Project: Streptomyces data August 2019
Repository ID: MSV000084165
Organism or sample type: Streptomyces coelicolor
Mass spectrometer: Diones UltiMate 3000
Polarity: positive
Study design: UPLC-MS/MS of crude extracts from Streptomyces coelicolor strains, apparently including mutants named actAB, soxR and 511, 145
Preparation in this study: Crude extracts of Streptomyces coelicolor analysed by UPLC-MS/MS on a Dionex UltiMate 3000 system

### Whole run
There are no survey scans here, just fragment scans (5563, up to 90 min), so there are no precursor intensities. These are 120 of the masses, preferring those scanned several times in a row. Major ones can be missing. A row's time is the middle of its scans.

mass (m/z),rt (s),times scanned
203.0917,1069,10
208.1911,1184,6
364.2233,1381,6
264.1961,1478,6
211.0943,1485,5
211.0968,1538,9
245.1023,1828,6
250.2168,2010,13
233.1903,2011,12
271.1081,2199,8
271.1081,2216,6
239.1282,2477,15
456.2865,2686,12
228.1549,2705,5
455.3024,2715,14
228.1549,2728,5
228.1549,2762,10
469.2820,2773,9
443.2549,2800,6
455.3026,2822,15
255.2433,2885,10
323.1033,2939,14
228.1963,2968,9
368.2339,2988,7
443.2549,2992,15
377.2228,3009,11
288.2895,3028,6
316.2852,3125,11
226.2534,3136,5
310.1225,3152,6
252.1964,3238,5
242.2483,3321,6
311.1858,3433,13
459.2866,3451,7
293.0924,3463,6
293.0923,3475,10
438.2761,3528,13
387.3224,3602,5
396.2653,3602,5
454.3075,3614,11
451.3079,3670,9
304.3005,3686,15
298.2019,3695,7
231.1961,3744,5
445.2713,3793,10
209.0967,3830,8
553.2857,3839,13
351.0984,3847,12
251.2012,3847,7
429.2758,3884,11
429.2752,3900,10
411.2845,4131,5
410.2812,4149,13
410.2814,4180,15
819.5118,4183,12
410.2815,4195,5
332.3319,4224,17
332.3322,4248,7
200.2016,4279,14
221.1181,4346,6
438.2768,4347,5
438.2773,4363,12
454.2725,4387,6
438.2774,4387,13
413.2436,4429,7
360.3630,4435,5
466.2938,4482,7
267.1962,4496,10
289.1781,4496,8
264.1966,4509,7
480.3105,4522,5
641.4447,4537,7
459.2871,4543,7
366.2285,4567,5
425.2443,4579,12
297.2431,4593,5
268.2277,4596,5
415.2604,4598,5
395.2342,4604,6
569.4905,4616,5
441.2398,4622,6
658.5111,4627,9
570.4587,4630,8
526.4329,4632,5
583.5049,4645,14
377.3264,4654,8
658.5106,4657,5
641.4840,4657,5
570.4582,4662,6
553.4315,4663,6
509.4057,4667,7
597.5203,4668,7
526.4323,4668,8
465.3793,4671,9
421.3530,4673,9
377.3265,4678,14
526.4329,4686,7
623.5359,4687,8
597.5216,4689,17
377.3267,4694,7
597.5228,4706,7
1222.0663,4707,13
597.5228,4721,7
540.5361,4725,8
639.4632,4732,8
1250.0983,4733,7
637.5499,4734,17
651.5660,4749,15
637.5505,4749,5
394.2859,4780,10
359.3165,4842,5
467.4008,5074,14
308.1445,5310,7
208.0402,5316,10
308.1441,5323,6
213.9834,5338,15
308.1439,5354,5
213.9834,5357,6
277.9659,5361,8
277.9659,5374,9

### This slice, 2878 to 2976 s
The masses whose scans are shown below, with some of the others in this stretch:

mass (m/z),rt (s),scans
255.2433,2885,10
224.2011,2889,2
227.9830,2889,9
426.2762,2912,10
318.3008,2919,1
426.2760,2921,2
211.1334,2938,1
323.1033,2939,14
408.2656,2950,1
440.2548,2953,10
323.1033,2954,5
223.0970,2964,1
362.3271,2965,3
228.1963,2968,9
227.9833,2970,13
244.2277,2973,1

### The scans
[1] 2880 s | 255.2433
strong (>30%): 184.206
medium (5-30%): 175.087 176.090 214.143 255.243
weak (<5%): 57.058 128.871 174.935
Candidate ion formulas, none certain: C15H31N2O+ 0.27.

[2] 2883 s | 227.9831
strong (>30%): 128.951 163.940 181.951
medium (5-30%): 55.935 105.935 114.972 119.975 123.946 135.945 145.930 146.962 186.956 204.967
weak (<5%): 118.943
Reads as inorganic or metal-containing ion. (p = 0.80)

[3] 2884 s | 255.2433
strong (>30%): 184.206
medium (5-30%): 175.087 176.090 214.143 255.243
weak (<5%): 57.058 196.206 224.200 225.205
Candidate ion formulas, none certain: C15H31N2O+ 0.52. Top candidate: [M+H]+ of C15H30N2O. Under C15H31N2O+: peaks explained: 224.200 C14H26NO+, 184.206 C12H26N+.

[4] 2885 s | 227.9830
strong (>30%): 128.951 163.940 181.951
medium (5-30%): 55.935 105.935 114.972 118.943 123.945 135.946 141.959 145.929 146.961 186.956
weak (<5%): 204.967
Reads as inorganic or metal-containing ion. (p = 0.80)

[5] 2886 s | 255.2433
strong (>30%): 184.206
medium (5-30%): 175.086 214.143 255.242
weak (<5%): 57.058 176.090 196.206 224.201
Candidate ion formulas, none certain: C15H31N2O+ 0.60. Top candidate: [M+H]+ of C15H30N2O. Under C15H31N2O+: fragment formulas: 196.206 C13H26N+, 184.206 C12H26N+.

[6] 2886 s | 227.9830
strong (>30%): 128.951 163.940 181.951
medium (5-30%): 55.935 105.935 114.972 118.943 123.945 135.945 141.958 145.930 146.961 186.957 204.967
Reads as inorganic or metal-containing ion. (p = 0.80)

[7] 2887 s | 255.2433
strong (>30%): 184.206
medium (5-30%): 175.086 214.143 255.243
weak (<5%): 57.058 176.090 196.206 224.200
Candidate ion formulas, none certain: C15H31N2O+ 0.59. Top candidate: [M+H]+ of C15H30N2O. Under C15H31N2O+: assigned product ions: 196.206 C13H26N+, 184.206 C12H26N+.

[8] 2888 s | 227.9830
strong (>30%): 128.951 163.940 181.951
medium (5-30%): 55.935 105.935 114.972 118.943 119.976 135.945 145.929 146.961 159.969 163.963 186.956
Reads as inorganic or metal-containing ion. (p = 0.80)

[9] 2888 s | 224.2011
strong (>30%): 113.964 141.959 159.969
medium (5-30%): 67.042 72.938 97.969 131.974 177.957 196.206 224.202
Reads as inorganic or metal-containing ion. (p = 0.80)

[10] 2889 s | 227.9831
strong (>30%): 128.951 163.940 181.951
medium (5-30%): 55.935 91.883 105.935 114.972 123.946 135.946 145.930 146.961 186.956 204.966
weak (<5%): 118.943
Reads as inorganic or metal-containing ion. (p = 0.80)

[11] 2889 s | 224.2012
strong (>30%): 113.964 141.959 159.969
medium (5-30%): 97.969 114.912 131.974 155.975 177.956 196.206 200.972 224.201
Reads as inorganic or metal-containing ion. (p = 0.80)

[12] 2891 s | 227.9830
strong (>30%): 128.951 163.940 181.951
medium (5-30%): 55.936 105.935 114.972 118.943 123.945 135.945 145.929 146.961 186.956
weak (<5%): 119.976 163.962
Reads as inorganic or metal-containing ion. (p = 0.80)

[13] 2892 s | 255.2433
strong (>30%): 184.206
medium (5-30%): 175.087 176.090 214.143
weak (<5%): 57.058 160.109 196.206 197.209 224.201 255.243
Candidate ion formulas, none certain: C15H31N2O+ 0.40.

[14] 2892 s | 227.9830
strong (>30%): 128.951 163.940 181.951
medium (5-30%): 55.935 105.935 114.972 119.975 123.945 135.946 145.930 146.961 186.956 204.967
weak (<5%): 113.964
Reads as inorganic or metal-containing ion. (p = 0.80)

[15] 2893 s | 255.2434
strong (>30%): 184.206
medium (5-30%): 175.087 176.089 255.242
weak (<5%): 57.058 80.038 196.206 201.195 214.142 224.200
Candidate ion formulas, none certain: C15H31N2O+ 0.51. Top candidate: [M+H]+ of C15H30N2O. Under C15H31N2O+: fragment formulas: 224.200 C14H26NO+, 184.206 C12H26N+.

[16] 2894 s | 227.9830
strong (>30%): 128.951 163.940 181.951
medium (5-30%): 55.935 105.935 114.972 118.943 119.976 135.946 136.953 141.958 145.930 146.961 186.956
Reads as inorganic or metal-containing ion. (p = 0.80)

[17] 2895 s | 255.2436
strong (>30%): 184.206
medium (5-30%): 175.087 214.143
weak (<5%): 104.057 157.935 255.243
Candidate ion formulas, none certain: C15H31N2O+ 0.28.

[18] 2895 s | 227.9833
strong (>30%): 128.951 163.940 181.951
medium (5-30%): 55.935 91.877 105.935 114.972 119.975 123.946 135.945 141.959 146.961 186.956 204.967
Reads as inorganic or metal-containing ion. (p = 0.80)

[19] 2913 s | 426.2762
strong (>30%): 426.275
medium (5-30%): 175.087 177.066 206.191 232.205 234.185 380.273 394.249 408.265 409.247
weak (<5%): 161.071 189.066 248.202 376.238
C25H36N3O3+ fits the precursor's mass; [M+H]+ of C25H35N3O3. Structure not assigned.
Peak formulas, by exact mass:
- m/z 426.275 precursor
- m/z 408.265 C25H34N3O2+ (loss of H2O)
- m/z 394.249 C24H32N3O2+ (loss of CH4O)
- m/z 380.273 C24H34N3O+ (loss of CH2O2)
- m/z 376.238 C24H30N3O+
- m/z 248.202 C16H26NO+
- m/z 234.185 C15H24NO+
- m/z 232.205 C16H26N+
- m/z 206.191 C14H24N+
- m/z 189.066 C10H9N2O2+
- m/z 177.066 C9H9N2O2+
- m/z 175.087 C10H11N2O+
- m/z 161.071 C9H9N2O+

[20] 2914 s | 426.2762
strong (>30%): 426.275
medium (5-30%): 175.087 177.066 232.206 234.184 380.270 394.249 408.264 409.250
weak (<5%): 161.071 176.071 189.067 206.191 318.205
Best formula C25H35N3O3 as [M+H]+; not identified further.
Peak formulas, by exact mass:
- m/z 426.275 precursor
- m/z 409.250 C25H33N2O3+ (loss of NH3)
- m/z 408.264 C25H34N3O2+ (loss of H2O)
- m/z 394.249 C24H32N3O2+ (loss of CH4O)
- m/z 380.270 C24H34N3O+ (loss of CH2O2)
- m/z 318.205 C19H28NO3+
- m/z 232.206 C16H26N+
- m/z 206.191 C14H24N+
- m/z 189.067 C10H9N2O2+
- m/z 177.066 C9H9N2O2+
- m/z 176.071 C10H10NO2+
- m/z 175.087 C10H11N2O+
- m/z 161.071 C9H9N2O+

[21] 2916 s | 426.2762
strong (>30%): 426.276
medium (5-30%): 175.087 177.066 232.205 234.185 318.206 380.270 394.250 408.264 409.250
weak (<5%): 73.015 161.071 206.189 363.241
Best formula C25H35N3O3 as [M+H]+; not identified further.
Peak formulas, by exact mass:
- m/z 426.276 precursor
- m/z 409.250 C25H33N2O3+ (loss of NH3)
- m/z 408.264 C25H34N3O2+ (loss of H2O)
- m/z 394.250 C24H32N3O2+ (loss of CH4O)
- m/z 380.270 C24H34N3O+ (loss of CH2O2)
- m/z 318.206 C19H28NO3+
- m/z 234.185 C15H24NO+
- m/z 232.205 C16H26N+
- m/z 177.066 C9H9N2O2+
- m/z 175.087 C10H11N2O+
- m/z 161.071 C9H9N2O+

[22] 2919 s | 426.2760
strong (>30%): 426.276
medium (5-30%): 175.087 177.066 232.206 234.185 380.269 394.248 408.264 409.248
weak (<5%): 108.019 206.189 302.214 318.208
Ion C25H36N3O3+; neutral C25H35N3O3, RDBE 10; structure open.
Peak formulas, by exact mass:
- m/z 426.276 precursor
- m/z 409.248 C25H33N2O3+ (loss of NH3)
- m/z 408.264 C25H34N3O2+ (loss of H2O)
- m/z 394.248 C24H32N3O2+ (loss of CH4O)
- m/z 380.269 C24H34N3O+ (loss of CH2O2)
- m/z 318.208 C19H28NO3+
- m/z 302.214 C19H28NO2+
- m/z 234.185 C15H24NO+
- m/z 232.206 C16H26N+
- m/z 177.066 C9H9N2O2+
- m/z 175.087 C10H11N2O+
- m/z 108.019 C4H2N3O+

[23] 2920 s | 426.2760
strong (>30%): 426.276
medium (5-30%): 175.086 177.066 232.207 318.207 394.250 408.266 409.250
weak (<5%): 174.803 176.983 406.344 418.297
Ion C25H36N3O3+; neutral C25H35N3O3, RDBE 10; structure open.
Peak formulas, by exact mass:
- m/z 426.276 precursor
- m/z 409.250 C25H33N2O3+ (loss of NH3)
- m/z 408.266 C25H34N3O2+ (loss of H2O)
- m/z 394.250 C24H32N3O2+ (loss of CH4O)
- m/z 318.207 C19H28NO3+
- m/z 232.207 C16H26N+
- m/z 177.066 C9H9N2O2+
- m/z 175.086 C10H11N2O+

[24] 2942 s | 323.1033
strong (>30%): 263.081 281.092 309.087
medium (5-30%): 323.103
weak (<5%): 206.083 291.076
Tentatively COC(=O)c1cc2c([nH]c3ccccc32)c(-c2ccc(CO)o2)n1 (C18H14N2O4, [M+H]+). (p = 0.64).
Structure candidates for C18H14N2O4 [M+H]+, most likely first:
- 64% COC(=O)c1cc2c([nH]c3ccccc32)c(-c2ccc(CO)o2)n1
- 36% other
Peak formulas, by exact mass:
- m/z 323.103 precursor
- m/z 309.087 C17H13N2O4+ (loss of CH2)
- m/z 281.092 C16H13N2O3+ (loss of C2H2O)
- m/z 263.081 C16H11N2O2+ (loss of C2H4O2)

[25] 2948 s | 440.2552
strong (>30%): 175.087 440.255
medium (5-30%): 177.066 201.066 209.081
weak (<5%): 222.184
Composition C25H34N3O4+; not identified further. (p = 0.90).
Structure candidates for C25H33N3O4 [M+H]+, most likely first:
- 10% C=CC1CN(C(=O)OC(C)(C)C)CCC1C(C)C(=O)Nc1ccnc2ccc(OC)cc12
- 90% other
Peak formulas, by exact mass:
- m/z 440.255 precursor
- m/z 209.081 C11H13O4+
- m/z 201.066 C11H9N2O2+
- m/z 177.066 C9H9N2O2+
- m/z 175.087 C10H11N2O+

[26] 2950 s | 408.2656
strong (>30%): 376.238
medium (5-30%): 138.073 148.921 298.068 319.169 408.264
Candidate ion formulas, none certain: C25H34N3O2+ 0.39.

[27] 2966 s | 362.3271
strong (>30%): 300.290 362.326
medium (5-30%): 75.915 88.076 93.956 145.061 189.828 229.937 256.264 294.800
Tentative composition C20H44NO4+. (p = 0.72).
Structure candidates for C20H43NO4 [M+H]+, most likely first:
- 17% CCCCCCCCCCCCN(CCOCCO)CCOCCO
- 83% other
Peak formulas, by exact mass:
- m/z 362.326 precursor
- m/z 300.290 C18H38NO2+ (loss of C2H6O2)
- m/z 256.264 C16H34NO+
- m/z 88.076 C4H10NO+

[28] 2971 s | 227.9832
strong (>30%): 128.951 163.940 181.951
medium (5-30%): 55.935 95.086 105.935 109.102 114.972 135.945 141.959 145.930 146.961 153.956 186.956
Reads as inorganic or metal-containing ion. (p = 0.80)

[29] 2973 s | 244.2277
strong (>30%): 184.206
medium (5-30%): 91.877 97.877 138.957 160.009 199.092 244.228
Ion C14H30NO2+, likely [M+H]+ of C14H29NO2; structure open. (p = 0.79).
Peak formulas, by exact mass:
- m/z 244.228 precursor
- m/z 184.206 C12H26N+ (loss of C2H4O2)

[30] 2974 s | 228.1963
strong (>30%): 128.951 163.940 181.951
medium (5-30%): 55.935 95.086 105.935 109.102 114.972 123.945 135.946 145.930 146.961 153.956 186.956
Reads as inorganic or metal-containing ion. (p = 0.80)

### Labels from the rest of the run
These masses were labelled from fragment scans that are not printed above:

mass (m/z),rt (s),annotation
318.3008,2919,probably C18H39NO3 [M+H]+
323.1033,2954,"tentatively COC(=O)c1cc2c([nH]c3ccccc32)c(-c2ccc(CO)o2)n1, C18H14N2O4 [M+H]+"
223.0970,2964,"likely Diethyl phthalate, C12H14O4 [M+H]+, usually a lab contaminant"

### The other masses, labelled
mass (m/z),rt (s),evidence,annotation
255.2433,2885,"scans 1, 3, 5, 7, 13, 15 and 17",unknown
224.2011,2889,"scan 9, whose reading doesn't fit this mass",unknown
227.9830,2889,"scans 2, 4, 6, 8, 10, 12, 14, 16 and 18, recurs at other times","probably an inorganic or metal-containing ion (perhaps background, or a peak's tail)"
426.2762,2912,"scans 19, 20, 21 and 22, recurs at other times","probably C25H35N3O3 [M+H]+ (perhaps background, or a peak's tail)"
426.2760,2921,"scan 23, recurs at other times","C25H36N3O3+ (perhaps background, or a peak's tail)"
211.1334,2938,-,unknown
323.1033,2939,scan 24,"tentatively COC(=O)c1cc2c([nH]c3ccccc32)c(-c2ccc(CO)o2)n1, C18H14N2O4 [M+H]+"
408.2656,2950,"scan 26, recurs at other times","unknown (perhaps background, or a peak's tail)"
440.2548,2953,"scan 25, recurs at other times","C25H34N3O4+ (perhaps background, or a peak's tail)"
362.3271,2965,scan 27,tentatively C20H44NO4+
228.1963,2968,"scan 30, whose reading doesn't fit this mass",unknown
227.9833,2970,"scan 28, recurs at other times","probably an inorganic or metal-containing ion (perhaps background, or a peak's tail)"
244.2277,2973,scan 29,probably C14H29NO2 [M+H]+